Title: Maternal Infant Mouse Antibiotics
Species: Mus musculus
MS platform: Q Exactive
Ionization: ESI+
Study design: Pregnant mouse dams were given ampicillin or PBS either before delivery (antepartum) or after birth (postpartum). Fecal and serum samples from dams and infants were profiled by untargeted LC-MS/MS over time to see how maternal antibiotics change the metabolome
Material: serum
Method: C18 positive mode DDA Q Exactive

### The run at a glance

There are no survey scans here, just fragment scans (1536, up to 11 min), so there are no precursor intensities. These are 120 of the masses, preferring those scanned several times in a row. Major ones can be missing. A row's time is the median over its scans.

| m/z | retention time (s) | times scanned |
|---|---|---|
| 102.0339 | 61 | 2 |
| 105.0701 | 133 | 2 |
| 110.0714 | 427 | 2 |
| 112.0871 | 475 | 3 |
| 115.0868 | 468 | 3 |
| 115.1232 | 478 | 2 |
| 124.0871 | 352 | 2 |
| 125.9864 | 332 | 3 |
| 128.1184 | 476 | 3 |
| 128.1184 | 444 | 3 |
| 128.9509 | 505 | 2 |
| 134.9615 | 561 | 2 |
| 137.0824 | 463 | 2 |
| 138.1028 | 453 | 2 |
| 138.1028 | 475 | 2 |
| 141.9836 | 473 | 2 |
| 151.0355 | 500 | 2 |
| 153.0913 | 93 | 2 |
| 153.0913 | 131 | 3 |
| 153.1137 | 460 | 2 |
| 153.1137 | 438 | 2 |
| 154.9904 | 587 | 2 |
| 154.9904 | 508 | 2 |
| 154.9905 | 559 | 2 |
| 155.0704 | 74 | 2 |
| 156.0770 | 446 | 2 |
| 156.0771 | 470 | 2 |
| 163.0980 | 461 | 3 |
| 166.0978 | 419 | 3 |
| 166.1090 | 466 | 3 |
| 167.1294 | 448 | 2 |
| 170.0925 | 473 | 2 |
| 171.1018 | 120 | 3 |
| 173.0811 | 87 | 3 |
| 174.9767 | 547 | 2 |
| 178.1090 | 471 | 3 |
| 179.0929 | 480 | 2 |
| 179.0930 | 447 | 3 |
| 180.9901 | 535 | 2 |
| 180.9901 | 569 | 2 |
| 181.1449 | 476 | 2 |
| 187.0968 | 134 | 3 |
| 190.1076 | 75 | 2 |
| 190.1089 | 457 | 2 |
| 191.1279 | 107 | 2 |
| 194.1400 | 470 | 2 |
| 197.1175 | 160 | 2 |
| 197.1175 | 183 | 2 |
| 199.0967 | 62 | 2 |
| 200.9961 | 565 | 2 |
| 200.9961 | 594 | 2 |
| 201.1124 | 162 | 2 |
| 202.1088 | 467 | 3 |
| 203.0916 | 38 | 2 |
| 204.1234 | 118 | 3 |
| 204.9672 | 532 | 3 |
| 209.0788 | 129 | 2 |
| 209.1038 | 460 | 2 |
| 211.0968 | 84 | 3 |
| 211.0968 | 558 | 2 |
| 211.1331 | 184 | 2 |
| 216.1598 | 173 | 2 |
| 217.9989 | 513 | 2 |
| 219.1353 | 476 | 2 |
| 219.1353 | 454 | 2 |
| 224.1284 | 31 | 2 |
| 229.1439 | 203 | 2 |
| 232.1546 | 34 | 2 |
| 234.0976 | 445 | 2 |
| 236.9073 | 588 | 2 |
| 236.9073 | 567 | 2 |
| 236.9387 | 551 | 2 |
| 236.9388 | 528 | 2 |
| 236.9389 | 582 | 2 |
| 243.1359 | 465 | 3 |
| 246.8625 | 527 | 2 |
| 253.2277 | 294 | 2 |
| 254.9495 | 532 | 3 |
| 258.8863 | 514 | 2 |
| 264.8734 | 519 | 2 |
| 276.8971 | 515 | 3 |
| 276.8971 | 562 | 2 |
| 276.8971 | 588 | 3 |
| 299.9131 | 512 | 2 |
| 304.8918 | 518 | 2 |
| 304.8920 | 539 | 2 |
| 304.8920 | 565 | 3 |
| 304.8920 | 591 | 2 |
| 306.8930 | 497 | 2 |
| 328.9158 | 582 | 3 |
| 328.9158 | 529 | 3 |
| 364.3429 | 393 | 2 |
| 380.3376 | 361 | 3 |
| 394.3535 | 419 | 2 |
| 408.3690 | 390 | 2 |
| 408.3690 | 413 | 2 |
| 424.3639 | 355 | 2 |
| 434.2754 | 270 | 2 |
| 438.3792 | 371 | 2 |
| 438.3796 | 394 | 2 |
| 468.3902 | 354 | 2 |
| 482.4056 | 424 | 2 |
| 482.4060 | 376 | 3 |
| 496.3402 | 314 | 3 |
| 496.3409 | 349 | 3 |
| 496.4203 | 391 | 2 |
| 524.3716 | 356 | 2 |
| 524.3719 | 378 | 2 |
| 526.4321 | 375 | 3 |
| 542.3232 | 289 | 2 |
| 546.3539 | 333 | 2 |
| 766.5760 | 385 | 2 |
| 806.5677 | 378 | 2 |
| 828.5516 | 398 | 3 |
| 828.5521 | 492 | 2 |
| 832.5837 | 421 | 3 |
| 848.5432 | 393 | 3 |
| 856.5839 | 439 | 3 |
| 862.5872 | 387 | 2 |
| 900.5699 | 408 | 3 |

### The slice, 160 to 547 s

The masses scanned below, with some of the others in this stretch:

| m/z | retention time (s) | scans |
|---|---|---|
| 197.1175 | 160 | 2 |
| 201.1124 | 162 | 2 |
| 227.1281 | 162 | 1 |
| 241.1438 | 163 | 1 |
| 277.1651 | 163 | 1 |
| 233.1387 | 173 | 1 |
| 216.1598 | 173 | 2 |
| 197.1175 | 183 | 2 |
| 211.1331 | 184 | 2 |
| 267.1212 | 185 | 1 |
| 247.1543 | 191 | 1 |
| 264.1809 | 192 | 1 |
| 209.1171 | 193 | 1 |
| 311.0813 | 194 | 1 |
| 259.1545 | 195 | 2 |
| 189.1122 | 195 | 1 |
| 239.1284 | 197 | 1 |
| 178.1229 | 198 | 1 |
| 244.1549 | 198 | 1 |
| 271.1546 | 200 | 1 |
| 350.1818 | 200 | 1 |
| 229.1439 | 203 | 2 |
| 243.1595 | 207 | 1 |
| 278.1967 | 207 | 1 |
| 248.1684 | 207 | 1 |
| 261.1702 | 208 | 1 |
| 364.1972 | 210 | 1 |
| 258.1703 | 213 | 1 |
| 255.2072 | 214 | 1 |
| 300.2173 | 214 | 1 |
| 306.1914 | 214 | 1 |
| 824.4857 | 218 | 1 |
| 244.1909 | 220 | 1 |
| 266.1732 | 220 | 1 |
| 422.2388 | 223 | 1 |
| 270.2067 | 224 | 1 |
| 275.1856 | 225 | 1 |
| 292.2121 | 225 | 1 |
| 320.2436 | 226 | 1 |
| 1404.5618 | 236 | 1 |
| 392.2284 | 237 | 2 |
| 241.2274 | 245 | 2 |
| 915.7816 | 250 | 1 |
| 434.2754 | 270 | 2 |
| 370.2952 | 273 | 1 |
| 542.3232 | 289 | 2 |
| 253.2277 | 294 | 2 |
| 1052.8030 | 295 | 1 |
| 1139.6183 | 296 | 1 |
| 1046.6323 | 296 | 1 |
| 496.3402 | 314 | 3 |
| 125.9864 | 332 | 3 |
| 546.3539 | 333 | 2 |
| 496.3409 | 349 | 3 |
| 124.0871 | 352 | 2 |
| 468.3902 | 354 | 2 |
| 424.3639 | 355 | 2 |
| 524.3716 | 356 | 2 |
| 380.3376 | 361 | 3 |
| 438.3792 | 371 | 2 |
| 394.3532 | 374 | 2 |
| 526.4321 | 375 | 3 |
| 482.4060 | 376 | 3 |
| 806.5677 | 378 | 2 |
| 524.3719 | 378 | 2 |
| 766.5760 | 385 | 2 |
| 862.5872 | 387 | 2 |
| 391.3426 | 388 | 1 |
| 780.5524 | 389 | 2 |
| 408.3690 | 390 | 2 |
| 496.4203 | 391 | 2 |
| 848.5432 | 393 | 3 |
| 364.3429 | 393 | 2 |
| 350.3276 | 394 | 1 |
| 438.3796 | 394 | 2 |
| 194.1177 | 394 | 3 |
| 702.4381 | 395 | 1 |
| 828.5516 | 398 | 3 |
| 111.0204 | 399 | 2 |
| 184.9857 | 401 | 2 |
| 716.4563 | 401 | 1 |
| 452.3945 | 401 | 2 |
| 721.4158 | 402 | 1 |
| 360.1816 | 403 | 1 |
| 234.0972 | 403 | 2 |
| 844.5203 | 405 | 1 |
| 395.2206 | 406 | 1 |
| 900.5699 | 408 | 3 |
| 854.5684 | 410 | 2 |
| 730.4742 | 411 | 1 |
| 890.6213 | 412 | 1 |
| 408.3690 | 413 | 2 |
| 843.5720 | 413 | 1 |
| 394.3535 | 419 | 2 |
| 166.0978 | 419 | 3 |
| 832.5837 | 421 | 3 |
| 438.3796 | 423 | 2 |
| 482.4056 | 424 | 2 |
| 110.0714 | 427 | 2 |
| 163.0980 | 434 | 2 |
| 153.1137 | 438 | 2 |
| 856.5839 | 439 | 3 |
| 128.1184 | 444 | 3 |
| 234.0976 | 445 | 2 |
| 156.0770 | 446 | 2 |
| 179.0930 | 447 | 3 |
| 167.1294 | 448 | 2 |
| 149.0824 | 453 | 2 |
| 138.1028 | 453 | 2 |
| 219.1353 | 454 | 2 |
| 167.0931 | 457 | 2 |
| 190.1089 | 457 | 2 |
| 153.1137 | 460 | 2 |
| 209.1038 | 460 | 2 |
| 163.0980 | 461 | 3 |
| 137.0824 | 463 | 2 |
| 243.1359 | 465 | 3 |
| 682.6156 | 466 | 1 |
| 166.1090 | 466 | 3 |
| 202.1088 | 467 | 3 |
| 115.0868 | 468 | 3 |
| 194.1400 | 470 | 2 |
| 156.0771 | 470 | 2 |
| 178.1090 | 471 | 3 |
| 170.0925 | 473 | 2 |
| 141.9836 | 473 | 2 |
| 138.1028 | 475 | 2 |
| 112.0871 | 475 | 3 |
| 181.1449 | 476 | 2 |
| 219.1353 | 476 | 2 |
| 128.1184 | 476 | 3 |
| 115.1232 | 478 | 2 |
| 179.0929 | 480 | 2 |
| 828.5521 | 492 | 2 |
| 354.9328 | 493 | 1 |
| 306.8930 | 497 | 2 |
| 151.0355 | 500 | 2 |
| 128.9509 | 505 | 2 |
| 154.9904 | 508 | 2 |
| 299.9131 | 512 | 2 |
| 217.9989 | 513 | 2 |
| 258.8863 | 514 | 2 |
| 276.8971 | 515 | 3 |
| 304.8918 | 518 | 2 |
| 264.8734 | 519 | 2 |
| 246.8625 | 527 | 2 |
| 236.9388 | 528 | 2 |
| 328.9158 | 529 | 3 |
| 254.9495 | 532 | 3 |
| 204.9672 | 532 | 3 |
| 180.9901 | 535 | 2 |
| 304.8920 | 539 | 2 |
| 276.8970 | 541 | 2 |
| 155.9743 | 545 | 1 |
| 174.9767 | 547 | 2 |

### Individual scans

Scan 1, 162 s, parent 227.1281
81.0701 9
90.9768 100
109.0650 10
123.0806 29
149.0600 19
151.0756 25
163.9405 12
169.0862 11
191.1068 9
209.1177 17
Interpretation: Ion C12H19O4+, likely [M+H]+ of C12H18O4; structure open. Estimated probability 0.72.
Ranked candidates for C12H18O4 [M+H]+:
bis(prop-2-enyl) hexanedioate, C=CCOC(=O)CCCCC(=O)OCC=C: 10%
none of these: 90%

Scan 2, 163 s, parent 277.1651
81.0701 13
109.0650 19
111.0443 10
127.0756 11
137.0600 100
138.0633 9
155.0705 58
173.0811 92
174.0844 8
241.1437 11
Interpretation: Best ion formula, uncertain: C13H25O6+. Estimated probability 0.82.

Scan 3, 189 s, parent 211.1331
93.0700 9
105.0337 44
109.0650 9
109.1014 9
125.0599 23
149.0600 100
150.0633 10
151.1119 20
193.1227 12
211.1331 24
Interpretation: The ion is C12H19O3+. Estimated probability 1.00.

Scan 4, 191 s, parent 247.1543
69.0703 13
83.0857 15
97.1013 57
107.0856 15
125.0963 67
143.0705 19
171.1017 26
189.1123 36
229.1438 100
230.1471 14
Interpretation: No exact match. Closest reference: Azelaic acid, O=C(O)CCCCCCCC(=O)O ([M+H]+ 189.1121), shifted by +58.0419 (+C3H6O). 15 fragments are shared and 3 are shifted. So [M+H]+ of C12H22O5. The link is tentative.

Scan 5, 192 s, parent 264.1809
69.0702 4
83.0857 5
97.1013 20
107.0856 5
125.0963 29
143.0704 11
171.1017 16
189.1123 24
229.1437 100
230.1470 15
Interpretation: Comes out with scan 4, and the two masses fit one molecule, C12H22O5, as [M+H]+ there and [M+NH4]+ here. Tentatively 9-(3-hydroxypropoxy)-9-oxononanoic acid, O=C(O)CCCCCCCC(=O)OCCCO or a related isomer (C12H22O5, [M+NH4]+). Estimated probability 0.52.
Ranked candidates for C12H22O5 [M+NH4]+:
9-(3-hydroxypropoxy)-9-oxononanoic acid, O=C(O)CCCCCCCC(=O)OCCCO: 31%
9-(2-hydroxypropoxy)-9-oxononanoic acid, CC(O)COC(=O)CCCCCCCC(=O)O: 19%
none of these: 50%

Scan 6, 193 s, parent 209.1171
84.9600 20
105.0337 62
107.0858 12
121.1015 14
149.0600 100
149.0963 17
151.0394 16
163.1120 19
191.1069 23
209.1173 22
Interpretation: The ion is C12H17O3+. Estimated probability 1.00.

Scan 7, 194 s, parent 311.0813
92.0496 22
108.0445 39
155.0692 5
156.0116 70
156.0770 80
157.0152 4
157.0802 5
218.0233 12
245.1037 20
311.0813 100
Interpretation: [M+H]+ of Sulfadimethoxine (C12H14N4O4S); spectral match. COc1cc(NS(=O)(=O)c2ccc(N)cc2)nc(OC)n1 Alternative with the same formula: Sulfadoxine (COc1ncnc(NS(=O)(=O)c2ccc(N)cc2)c1OC). Compound class: Benzenoids / Benzene and substituted derivatives.

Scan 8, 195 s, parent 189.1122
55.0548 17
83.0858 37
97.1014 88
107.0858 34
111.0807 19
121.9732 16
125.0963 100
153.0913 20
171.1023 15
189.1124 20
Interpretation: The ion is C9H17O4+. Estimated probability 1.00. Class: Fatty Acyls. May be an in-source fragment.

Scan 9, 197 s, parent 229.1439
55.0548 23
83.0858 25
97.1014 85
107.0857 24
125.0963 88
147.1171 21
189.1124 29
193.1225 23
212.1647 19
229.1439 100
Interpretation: The ion is C12H21O4+. Estimated probability 0.99.
Ranked candidates for C12H20O4 [M+H]+:
1,5-dioxacyclotetradecane-6,14-dione, O=C1CCCCCCCC(=O)OCCCO1: 38%
2-methyl-1,4-dioxacyclotridecane-5,13-dione, CC1COC(=O)CCCCCCCC(=O)O1: 12%
none of these: 50%

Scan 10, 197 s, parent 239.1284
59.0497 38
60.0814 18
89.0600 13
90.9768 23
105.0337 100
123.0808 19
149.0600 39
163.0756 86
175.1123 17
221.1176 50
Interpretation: Best ion formula, uncertain: C13H19O4+. Estimated probability 0.71.

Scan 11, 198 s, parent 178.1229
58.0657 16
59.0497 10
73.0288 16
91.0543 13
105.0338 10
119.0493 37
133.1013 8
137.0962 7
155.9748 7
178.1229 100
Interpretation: The ion is C11H16NO+. Estimated probability 1.00.
Ranked candidates for C11H16NO [M]+:
trimethyl(phenacyl)azanium, C[N+](C)(C)CC(=O)c1ccccc1: 40%
(2-formylphenyl)methyl-trimethylazanium, C[N+](C)(C)Cc1ccccc1C=O: 14%
(3-formylphenyl)methyl-trimethylazanium, C[N+](C)(C)Cc1cccc(C=O)c1: 10%
(4-formylphenyl)methyl-trimethylazanium, C[N+](C)(C)Cc1ccc(C=O)cc1: 3%
none of these: 33%

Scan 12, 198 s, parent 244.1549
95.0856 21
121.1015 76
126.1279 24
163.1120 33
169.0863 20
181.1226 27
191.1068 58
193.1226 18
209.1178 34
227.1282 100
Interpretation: The ion is C12H22NO4+. Estimated probability 1.00.

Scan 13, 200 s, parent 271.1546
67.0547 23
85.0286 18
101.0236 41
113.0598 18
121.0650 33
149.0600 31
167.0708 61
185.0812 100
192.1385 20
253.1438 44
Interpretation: C14H23O5+ fits the precursor's mass; [M+H]+ of C14H22O5. Structure not assigned.

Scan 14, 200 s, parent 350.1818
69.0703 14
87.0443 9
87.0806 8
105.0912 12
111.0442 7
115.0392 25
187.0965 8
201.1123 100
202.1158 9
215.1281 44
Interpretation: Ion C15H28NO8+, likely [M+NH4]+ of C15H24O8; structure open. Estimated probability 0.98. Class: Carboxylic acids and derivatives.
Ranked candidates for C15H24O8 [M+NH4]+:
CC(C)(COC(=O)CCCC(=O)O)COC(=O)CCCC(=O)O (in silico): 9%
COC(=O)CCC(=O)OCC(C)(C)COC(=O)CCC(=O)OC (in silico): 4%
none of these: 87%

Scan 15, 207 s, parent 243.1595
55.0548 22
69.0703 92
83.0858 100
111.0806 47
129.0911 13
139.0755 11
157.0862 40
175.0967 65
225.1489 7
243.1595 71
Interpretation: The ion is C13H23O4+. Estimated probability 0.99.

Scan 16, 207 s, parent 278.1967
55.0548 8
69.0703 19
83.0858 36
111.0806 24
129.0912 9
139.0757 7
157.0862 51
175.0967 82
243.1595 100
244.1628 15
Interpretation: Ion C13H28NO5+, likely [M+NH4]+ of C13H24O5; structure open. Estimated probability 1.00. Class: Hydroxy acids and derivatives.
Ranked candidates for C13H24O5 [M+NH4]+:
CC(C)(CO)COC(=O)CCCCCCC(=O)O (in silico): 17%
8-(5-hydroxypentoxy)-8-oxooctanoic acid, O=C(O)CCCCCCC(=O)OCCCCCO: 8%
none of these: 75%

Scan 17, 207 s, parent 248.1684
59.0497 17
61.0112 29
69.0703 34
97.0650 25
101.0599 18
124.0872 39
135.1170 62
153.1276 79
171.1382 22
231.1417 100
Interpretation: The ion is C12H26NO2S+. Estimated probability 0.98.

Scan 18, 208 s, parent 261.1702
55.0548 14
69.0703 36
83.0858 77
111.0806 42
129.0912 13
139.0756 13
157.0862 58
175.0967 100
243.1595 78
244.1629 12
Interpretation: Appears at about the same time as scan 16, and together they fit one molecule, C13H24O5, as [M+NH4]+ there and [M+H]+ here. That would make the ion C13H25O5+.
Ranked candidates for C13H24O5 [M+H]+:
10-(3-hydroxypropoxy)-10-oxodecanoic acid, O=C(O)CCCCCCCCC(=O)OCCCO (in silico): 17%
none of these: 83%

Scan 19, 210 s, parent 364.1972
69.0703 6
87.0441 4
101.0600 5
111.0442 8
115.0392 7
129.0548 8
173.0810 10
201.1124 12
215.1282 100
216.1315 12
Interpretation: Ion C16H30NO8+, likely [M+NH4]+ of C16H26O8; structure open. Estimated probability 0.99. Class: Carboxylic acids and derivatives.

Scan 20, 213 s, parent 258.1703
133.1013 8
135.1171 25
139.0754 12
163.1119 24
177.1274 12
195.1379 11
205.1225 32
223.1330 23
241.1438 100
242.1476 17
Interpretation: Ion C13H24NO4+, likely [M+NH4]+ of C13H20O4; structure open. Estimated probability 0.98.

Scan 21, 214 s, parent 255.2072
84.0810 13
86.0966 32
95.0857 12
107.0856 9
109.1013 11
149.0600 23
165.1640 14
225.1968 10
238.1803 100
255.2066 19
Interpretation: Best ion formula, uncertain: C14H27N2O2+. Estimated probability 0.59.

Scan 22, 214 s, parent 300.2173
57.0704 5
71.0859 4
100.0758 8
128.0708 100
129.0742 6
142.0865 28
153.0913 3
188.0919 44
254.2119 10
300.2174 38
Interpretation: Ion C16H30NO4+, likely [M+H]+ of C16H29NO4; structure open. Estimated probability 0.98. Class: Carboxylic acids and derivatives.
Ranked candidates for C16H29NO4 [M+H]+:
4-(2-ethylhexoxy)-4-oxo-2-pyrrolidin-1-ylbutanoic acid, CCCCC(CC)COC(=O)CC(C(=O)O)N1CCCC1: 22%
CCCCC(CC)COC(=O)CCN1CCCC1C(=O)O (in silico): 8%
none of these: 70%

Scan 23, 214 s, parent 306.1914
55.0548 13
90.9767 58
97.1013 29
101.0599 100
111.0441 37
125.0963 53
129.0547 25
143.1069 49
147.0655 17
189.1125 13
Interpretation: Ion C14H28NO6+, likely [M+NH4]+ of C14H24O6; structure open. Estimated probability 0.94.
Ranked candidates for C14H24O6 [M+NH4]+:
2-butyl-2-ethyl-3,3-dihydroxy-1,4-dioxecane-5,10-dione, CCCCC1(CC)OC(=O)CCCCC(=O)OC1(O)O: 8%
Mono(2-ethyl-5-carboxypentyl) adipate, CCC(CCCC(=O)O)COC(=O)CCCCC(=O)O: 7%
2-hydroxy-2-(5-hydroxyheptyl)-1,3-dioxonane-4,9-dione, CCC(O)CCCCC1(O)OC(=O)CCCCC(=O)O1: 5%
2-hydroxy-2-(7-hydroxyheptan-3-yl)-1,3-dioxonane-4,9-dione, CCC(CCCCO)C1(O)OC(=O)CCCCC(=O)O1: 5%
O=C(O)CCCCCCCOC(=O)CCCCC(=O)O (in silico): 4%
none of these: 71%

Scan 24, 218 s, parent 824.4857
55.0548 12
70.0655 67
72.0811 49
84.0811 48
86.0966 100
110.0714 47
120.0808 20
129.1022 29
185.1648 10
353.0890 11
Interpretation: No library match. No confident formula. By mass alone: 110.0714 C5H8N3+, 86.0966 C5H12N+, 84.0811 C5H10N+, 72.0811 C4H10N+, 70.0655 C4H8N+.

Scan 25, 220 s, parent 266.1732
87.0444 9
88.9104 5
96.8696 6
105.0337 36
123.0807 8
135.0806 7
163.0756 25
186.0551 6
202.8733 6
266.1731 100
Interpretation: Ion C13H25NNaO3+, likely [M+Na]+ of C13H25NO3; structure open. Estimated probability 0.92. Class: Fatty Acyls. This ion alone may not settle the call.

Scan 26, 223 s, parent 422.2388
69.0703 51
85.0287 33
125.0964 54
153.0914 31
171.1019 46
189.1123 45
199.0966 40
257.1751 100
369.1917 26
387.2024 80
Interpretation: Ion C19H36NO9+, likely [M+NH4]+ of C19H32O9; structure open. Estimated probability 0.98.

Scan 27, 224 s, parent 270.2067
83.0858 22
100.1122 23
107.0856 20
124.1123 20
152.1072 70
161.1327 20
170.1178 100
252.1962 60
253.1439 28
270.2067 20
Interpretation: Ion C15H28NO3+, likely [M+H]+ of C15H27NO3; structure open. Estimated probability 0.77.

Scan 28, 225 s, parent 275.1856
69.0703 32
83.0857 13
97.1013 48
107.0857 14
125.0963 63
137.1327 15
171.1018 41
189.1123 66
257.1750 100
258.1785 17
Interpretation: Ion C14H27O5+, likely [M+H]+ of C14H26O5; structure open. Estimated probability 0.99. Class: Hydroxy acids and derivatives.

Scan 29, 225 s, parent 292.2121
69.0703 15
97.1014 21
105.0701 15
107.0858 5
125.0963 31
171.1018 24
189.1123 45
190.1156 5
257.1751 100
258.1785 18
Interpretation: Appears at about the same time as scan 28, and together they fit one molecule, C14H26O5, as [M+H]+ there and [M+NH4]+ here. Tentatively neopentyl glycol azelate, CC(C)(CO)COC(=O)CCCCCCCC(=O)O (C14H26O5, [M+NH4]+). Estimated probability 0.54. Class: Hydroxy acids and derivatives.
Ranked candidates for C14H26O5 [M+NH4]+:
neopentyl glycol azelate, CC(C)(CO)COC(=O)CCCCCCCC(=O)O: 54%
9-(5-hydroxypentoxy)-9-oxononanoic acid, O=C(O)CCCCCCCC(=O)OCCCCCO: 4%
none of these: 42%

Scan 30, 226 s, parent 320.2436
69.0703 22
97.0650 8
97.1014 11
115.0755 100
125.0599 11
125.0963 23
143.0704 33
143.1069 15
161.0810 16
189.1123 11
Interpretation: Ion C16H34NO5+, likely [M+NH4]+ of C16H30O5; structure open. Estimated probability 0.94.
Ranked candidates for C16H30O5 [M+NH4]+:
O=C(O)CCCCCC(=O)OCCCCCCCCCO (in silico): 9%
8-(8-hydroxyoctoxy)-8-oxooctanoic acid, O=C(O)CCCCCCC(=O)OCCCCCCCCO: 6%
8-(8-hydroxyoctanoyloxy)octanoic acid, O=C(O)CCCCCCCOC(=O)CCCCCCCO: 4%
O=C(O)CCCCCCCC(=O)OCCCCCCCO (in silico): 3%
none of these: 78%

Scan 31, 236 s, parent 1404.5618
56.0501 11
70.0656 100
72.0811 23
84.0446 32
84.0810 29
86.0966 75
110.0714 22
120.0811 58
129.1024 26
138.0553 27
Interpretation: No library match. No confident formula. By mass alone: 120.0811 C8H10N+, 86.0966 C5H12N+, 84.0810 C5H10N+, 84.0446 C4H6NO+, 70.0656 C4H8N+.

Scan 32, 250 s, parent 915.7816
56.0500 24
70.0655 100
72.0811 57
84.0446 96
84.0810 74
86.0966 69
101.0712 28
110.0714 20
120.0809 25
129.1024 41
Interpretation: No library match. No confident formula. By mass alone: 86.0966 C5H12N+, 84.0810 C5H10N+, 84.0446 C4H6NO+, 72.0811 C4H10N+, 70.0655 C4H8N+.

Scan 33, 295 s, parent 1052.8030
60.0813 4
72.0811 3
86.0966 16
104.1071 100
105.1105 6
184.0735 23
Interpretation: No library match. No confident formula. By mass alone: 104.1071 C5H14NO+, 86.0966 C5H12N+.

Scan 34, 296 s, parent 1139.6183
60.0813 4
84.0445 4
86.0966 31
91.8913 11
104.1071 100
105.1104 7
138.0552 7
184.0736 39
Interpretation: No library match. No confident formula. By mass alone: 138.0552 C7H8NO2+, 104.1071 C5H14NO+, 86.0966 C5H12N+.

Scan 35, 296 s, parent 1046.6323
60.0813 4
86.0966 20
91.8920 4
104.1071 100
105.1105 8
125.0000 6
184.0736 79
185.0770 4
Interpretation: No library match. No confident formula. By mass alone: 104.1071 C5H14NO+, 86.0966 C5H12N+.

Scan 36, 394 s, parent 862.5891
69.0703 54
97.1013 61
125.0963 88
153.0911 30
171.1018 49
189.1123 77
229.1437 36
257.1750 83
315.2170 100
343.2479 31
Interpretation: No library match. No confident formula. By mass alone: 171.1018 C9H15O3+, 125.0963 C8H13O+, 97.1013 C7H13+, 69.0703 C5H9+.

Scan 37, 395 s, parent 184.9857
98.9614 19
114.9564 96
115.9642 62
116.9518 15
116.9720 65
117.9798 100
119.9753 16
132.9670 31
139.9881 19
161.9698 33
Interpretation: Likely inorganic or metal-containing ion. Estimated probability 0.80.

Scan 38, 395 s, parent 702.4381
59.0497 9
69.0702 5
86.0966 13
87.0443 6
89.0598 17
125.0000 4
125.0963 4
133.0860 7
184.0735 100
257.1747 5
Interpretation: A weak lead: PS 30:3, C36H64NO10P, [M+H]+. Estimated probability 0.51.

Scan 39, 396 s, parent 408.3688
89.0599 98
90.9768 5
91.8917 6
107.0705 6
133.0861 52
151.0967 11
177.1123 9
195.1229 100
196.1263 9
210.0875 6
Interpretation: Tentatively 2-[2-[2-(2-tetradecoxyethoxy)ethoxy]ethoxy]ethanol, CCCCCCCCCCCCCCOCCOCCOCCOCCO or a related isomer (C22H46O5, [M+NH4]+). Estimated probability 0.63. Class: Organooxygen compounds.

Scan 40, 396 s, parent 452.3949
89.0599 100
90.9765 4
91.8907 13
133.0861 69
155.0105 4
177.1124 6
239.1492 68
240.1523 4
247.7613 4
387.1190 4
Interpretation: [M+NH4]+ of C24H50O6; probably CCCCCCCCCCCCCCOCCOCCOCCOCCOCCO or a near isomer. Estimated probability 0.73. Class: Organooxygen compounds.

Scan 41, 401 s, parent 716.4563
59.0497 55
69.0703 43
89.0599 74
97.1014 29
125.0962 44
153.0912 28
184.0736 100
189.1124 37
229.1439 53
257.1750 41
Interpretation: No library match. No confident formula. By mass alone: 125.0962 C8H13O+, 97.1014 C7H13+, 89.0599 C4H9O2+, 69.0703 C5H9+, 59.0497 C3H7O+.

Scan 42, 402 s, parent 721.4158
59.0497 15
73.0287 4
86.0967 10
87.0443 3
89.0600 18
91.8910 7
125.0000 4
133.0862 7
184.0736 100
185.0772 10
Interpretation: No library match. No confident formula. By mass alone: 133.0862 C6H13O3+, 89.0600 C4H9O2+, 86.0967 C5H12N+, 59.0497 C3H7O+.

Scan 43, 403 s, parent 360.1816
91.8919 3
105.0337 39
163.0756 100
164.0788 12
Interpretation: Tentatively Di(propylene glycol) dibenzoate, CC(COCC(C)OC(=O)c1ccccc1)OC(=O)c1ccccc1 (C20H22O5, [M+NH4]+). Estimated probability 0.62. Class: Benzene and substituted derivatives.
Ranked candidates for C20H22O5 [M+NH4]+:
Di(propylene glycol) dibenzoate, CC(COCC(C)OC(=O)c1ccccc1)OC(=O)c1ccccc1: 62%
2-(2-benzoyloxypropoxy)propyl benzoate, CC(COC(=O)c1ccccc1)OCC(C)OC(=O)c1ccccc1: 14%
2-(1-benzoyloxypropan-2-yloxy)propyl benzoate, CC(COC(=O)c1ccccc1)OC(C)COC(=O)c1ccccc1: 6%
3-(3-benzoyloxypropoxy)propyl benzoate, O=C(OCCCOCCCOC(=O)c1ccccc1)c1ccccc1: 4%
none of these: 14%

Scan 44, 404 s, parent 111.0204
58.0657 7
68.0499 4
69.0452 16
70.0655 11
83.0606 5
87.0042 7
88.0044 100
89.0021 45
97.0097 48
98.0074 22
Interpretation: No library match. No confident formula.

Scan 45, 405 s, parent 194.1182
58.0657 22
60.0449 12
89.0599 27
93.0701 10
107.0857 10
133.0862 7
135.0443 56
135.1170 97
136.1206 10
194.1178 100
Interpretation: Best ion formula, uncertain: C11H16NO2+. Estimated probability 0.80.

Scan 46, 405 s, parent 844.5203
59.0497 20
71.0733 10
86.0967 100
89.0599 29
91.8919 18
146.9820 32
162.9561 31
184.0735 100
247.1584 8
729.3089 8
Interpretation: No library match. No confident formula. By mass alone: 89.0599 C4H9O2+, 86.0967 C5H12N+, 59.0497 C3H7O+.

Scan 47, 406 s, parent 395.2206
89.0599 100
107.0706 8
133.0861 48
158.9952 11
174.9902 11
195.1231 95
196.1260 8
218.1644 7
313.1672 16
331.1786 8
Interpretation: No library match. No confident formula. By mass alone: 133.0861 C6H13O3+, 107.0706 C4H11O3+, 89.0599 C4H9O2+.

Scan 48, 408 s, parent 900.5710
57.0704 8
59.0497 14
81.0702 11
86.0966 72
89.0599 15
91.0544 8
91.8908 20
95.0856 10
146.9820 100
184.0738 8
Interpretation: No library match. No confident formula. By mass alone: 95.0856 C7H11+, 89.0599 C4H9O2+, 86.0966 C5H12N+, 81.0702 C6H9+, 59.0497 C3H7O+.

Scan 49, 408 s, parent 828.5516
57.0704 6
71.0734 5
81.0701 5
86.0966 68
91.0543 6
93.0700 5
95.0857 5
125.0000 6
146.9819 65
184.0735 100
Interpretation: Best ion formula, uncertain: C46H80NNaO8P+. Estimated probability 0.75. Class: Glycerophospholipids.

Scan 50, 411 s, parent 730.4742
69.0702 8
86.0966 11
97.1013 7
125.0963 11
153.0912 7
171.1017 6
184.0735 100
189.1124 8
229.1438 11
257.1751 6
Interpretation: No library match. No confident formula. By mass alone: 153.0912 C9H13O2+, 125.0963 C8H13O+, 97.1013 C7H13+, 86.0966 C5H12N+, 69.0702 C5H9+.

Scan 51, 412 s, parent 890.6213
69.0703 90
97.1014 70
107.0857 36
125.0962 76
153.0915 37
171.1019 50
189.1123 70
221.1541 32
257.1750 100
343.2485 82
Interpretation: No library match. No confident formula. By mass alone: 171.1019 C9H15O3+, 153.0915 C9H13O2+, 125.0962 C8H13O+, 97.1014 C7H13+, 69.0703 C5H9+.

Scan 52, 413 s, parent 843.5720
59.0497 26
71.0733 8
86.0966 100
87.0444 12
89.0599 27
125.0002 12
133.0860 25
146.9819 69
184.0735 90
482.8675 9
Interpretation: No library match. No confident formula. By mass alone: 133.0860 C6H13O3+, 89.0599 C4H9O2+, 87.0444 C4H7O2+, 86.0966 C5H12N+, 59.0497 C3H7O+.

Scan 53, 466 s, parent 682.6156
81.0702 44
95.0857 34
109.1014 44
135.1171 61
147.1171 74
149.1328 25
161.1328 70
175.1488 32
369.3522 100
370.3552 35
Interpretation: Probably CE 18:2;O, C45H76O3, as [M+NH4]+. Estimated probability 0.83.

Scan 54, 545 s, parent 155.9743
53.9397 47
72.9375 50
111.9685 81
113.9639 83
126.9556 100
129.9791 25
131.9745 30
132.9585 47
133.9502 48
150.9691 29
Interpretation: Likely inorganic or metal-containing ion. Estimated probability 0.80.

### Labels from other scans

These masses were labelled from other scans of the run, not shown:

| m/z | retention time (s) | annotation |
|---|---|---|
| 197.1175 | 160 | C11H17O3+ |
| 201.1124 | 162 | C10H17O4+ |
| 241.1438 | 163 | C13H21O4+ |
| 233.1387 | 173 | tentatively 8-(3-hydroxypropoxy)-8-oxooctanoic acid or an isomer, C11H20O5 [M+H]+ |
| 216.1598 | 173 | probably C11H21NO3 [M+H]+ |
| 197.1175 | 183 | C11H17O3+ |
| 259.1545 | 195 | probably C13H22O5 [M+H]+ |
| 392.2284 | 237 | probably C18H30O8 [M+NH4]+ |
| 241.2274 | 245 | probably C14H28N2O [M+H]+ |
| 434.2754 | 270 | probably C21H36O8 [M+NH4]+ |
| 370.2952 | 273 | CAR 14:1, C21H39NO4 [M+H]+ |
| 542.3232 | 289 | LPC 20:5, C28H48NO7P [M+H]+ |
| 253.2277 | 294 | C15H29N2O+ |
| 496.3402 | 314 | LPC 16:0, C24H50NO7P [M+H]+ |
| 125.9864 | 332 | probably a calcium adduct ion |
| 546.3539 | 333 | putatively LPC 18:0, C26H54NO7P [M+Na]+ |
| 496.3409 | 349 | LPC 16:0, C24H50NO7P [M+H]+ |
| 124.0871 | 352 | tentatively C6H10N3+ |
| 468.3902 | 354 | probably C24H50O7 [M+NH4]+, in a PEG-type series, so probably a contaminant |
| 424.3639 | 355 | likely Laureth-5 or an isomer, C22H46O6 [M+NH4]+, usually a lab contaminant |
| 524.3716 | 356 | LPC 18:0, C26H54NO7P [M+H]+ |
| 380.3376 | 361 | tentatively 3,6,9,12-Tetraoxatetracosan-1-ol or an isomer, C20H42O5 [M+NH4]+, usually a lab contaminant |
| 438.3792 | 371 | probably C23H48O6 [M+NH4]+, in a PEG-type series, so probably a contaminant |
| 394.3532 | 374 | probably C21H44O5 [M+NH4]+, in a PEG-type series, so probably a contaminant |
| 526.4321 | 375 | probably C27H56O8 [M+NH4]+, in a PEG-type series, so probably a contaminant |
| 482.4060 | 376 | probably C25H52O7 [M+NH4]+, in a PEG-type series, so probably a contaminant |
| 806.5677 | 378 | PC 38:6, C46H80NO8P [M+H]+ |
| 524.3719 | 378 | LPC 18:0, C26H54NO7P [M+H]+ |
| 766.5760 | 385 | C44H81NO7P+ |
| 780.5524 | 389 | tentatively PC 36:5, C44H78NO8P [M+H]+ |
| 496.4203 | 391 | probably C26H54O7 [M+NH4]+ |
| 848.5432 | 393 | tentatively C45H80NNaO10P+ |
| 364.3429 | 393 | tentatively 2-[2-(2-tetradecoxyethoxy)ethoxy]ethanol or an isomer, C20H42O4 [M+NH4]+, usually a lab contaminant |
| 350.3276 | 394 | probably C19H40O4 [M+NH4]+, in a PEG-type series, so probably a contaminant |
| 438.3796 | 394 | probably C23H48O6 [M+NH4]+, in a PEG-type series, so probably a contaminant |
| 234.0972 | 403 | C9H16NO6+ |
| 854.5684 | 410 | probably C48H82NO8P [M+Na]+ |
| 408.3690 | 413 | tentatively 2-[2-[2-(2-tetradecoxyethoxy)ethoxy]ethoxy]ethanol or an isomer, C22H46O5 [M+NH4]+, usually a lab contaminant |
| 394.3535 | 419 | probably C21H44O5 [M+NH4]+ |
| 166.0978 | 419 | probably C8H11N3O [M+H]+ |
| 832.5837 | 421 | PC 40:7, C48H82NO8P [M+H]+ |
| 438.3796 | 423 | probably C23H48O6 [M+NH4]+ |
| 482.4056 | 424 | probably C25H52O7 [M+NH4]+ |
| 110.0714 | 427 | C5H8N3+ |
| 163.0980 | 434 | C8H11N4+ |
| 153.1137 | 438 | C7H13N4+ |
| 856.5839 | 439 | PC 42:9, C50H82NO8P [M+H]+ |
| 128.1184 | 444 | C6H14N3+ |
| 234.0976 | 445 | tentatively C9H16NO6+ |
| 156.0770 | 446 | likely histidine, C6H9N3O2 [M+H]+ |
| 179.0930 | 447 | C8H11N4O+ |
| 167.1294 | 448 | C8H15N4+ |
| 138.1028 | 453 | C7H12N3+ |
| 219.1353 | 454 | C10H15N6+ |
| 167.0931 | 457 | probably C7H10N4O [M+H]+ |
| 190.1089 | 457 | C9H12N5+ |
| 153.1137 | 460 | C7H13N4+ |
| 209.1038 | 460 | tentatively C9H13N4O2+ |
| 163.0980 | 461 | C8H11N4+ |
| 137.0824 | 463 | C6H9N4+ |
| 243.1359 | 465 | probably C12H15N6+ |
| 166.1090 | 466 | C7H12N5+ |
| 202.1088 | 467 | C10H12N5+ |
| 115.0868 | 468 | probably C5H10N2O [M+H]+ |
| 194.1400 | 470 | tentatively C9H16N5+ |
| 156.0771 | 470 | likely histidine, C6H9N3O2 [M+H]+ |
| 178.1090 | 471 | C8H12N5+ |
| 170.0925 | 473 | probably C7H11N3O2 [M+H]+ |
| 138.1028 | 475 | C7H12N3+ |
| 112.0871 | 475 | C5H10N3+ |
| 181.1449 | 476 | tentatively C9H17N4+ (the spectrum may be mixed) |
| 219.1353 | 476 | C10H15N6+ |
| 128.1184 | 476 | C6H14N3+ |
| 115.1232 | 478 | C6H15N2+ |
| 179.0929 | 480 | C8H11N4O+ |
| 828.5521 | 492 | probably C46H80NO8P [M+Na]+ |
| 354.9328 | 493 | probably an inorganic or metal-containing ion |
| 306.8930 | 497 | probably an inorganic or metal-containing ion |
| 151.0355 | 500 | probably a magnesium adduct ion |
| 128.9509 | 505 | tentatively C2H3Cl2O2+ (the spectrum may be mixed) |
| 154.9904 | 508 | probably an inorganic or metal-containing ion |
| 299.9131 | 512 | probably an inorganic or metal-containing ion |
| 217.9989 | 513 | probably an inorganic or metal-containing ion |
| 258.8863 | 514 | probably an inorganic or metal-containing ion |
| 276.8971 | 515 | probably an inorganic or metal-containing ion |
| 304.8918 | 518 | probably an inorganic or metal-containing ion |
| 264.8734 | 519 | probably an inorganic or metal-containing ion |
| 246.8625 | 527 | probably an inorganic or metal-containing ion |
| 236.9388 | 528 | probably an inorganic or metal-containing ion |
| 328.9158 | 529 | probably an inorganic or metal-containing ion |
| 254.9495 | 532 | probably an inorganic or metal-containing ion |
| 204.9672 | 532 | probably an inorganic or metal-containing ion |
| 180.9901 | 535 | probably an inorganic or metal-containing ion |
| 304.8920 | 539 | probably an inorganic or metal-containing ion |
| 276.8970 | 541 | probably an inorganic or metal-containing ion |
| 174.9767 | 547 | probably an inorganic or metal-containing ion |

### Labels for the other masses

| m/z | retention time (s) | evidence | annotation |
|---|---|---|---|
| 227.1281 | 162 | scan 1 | probably C12H18O4 [M+H]+ |
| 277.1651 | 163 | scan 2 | tentatively C13H25O6+ |
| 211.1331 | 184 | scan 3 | C12H19O3+ |
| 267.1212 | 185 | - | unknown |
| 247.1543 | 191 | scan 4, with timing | probably [M+H]+ of the molecule that gives 264.1809 (tentatively 9-(3-hydroxypropoxy)-9-oxononanoic acid or an isomer), usually a lab contaminant |
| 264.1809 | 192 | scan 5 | tentatively 9-(3-hydroxypropoxy)-9-oxononanoic acid or an isomer, C12H22O5 [M+NH4]+, usually a lab contaminant |
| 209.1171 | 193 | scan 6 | C12H17O3+ |
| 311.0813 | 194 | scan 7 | putatively Sulfadimethoxine or an isomer, C12H14N4O4S [M+H]+, often an added standard |
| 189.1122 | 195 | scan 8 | C9H17O4+ |
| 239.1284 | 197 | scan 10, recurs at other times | tentatively C13H19O4+ (perhaps background, or a peak's tail) |
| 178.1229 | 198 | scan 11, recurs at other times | C11H16NO+ (perhaps background, or a peak's tail) |
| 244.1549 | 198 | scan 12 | C12H22NO4+ |
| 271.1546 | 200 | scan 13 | probably C14H22O5 [M+H]+ |
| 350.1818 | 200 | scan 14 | probably C15H24O8 [M+NH4]+ |
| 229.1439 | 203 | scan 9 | C12H21O4+ |
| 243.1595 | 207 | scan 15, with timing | probably [M+H-H2O]+ of the molecule that gives 261.1702 (C13H24O5) |
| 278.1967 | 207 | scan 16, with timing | probably [M+NH4]+ of the molecule that gives 261.1702 (C13H24O5) |
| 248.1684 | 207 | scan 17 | C12H26NO2S+ |
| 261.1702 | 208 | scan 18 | probably C13H24O5 [M+H]+ |
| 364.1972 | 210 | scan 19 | probably C16H26O8 [M+NH4]+ |
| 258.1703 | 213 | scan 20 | probably C13H20O4 [M+NH4]+ |
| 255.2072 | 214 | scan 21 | tentatively C14H27N2O2+ |
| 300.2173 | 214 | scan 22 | probably C16H29NO4 [M+H]+ |
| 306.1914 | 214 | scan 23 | probably C14H24O6 [M+NH4]+ |
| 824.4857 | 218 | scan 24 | unknown |
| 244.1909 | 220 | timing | probably [M+H]+ of the molecule that gives 266.1732 (C13H25NO3) |
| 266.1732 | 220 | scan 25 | probably C13H25NO3 [M+Na]+ |
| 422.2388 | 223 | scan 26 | probably C19H32O9 [M+NH4]+ |
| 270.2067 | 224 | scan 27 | probably C15H27NO3 [M+H]+ |
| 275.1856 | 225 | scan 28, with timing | probably [M+H]+ of the molecule that gives 292.2121 (tentatively neopentyl glycol azelate), usually a lab contaminant |
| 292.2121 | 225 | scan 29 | tentatively neopentyl glycol azelate, C14H26O5 [M+NH4]+, usually a lab contaminant |
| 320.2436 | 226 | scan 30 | probably C16H30O5 [M+NH4]+ |
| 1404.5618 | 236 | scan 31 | unknown |
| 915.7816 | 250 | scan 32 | unknown |
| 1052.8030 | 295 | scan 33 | unknown |
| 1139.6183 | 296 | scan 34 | unknown |
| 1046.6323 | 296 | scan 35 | unknown |
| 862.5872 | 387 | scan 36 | unknown |
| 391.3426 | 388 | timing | probably [M+H]+ of the molecule that gives 408.3690 (C22H46O5), usually a lab contaminant |
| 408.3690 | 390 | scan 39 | tentatively 2-[2-[2-(2-tetradecoxyethoxy)ethoxy]ethoxy]ethanol or an isomer, C22H46O5 [M+NH4]+, usually a lab contaminant |
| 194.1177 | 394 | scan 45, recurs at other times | tentatively C11H16NO2+ (perhaps background, or a peak's tail) |
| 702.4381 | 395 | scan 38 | tentatively PS 30:3, C36H64NO10P [M+H]+ |
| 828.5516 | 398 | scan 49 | tentatively C46H80NNaO8P+ |
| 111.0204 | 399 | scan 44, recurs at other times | unknown (perhaps background, or a peak's tail) |
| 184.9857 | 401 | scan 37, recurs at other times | probably an inorganic or metal-containing ion (perhaps background, or a peak's tail) |
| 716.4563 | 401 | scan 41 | unknown |
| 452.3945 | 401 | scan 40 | likely CCCCCCCCCCCCCCOCCOCCOCCOCCOCCO or an isomer, C24H50O6 [M+NH4]+, usually a lab contaminant |
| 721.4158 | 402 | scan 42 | unknown |
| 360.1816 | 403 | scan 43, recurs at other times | tentatively Di(propylene glycol) dibenzoate, C20H22O5 [M+NH4]+, usually a lab contaminant (perhaps background, or a peak's tail) |
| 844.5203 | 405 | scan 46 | unknown |
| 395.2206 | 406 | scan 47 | unknown |
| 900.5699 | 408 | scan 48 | unknown |
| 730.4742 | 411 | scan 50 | unknown |
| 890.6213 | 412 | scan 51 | unknown |
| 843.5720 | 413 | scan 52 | unknown |
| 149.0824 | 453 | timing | probably [M+H-H2O]+ of the molecule that gives 167.0931 (C7H10N4O) |
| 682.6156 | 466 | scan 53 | likely CE 18:2;O, C45H76O3 [M+NH4]+ |
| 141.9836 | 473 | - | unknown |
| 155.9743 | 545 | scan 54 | probably an inorganic or metal-containing ion |

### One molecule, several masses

- At 192 s, 2 masses probably come from one molecule, tentatively 9-(3-hydroxypropoxy)-9-oxononanoic acid or an isomer (C12H22O5), usually a lab contaminant: 264.1809 [M+NH4]+ and 247.1543 [M+H]+.
- At 208 s, 3 masses probably come from one molecule, C13H24O5: 261.1702 [M+H]+, 278.1967 [M+NH4]+ and 243.1595 [M+H-H2O]+.
- At 220 s, 2 masses probably come from one molecule, C13H25NO3: 266.1732 [M+Na]+ and 244.1909 [M+H]+.
- At 225 s, 2 masses probably come from one molecule, tentatively neopentyl glycol azelate (C14H26O5), usually a lab contaminant: 292.2121 [M+NH4]+ and 275.1856 [M+H]+.
- At 390 s, 2 masses probably come from one molecule, tentatively 2-[2-[2-(2-tetradecoxyethoxy)ethoxy]ethoxy]ethanol or an isomer (C22H46O5), usually a lab contaminant: 408.3690 [M+NH4]+ and 391.3426 [M+H]+.
- At 457 s, 2 masses probably come from one molecule, C7H10N4O: 167.0931 [M+H]+ and 149.0824 [M+H-H2O]+.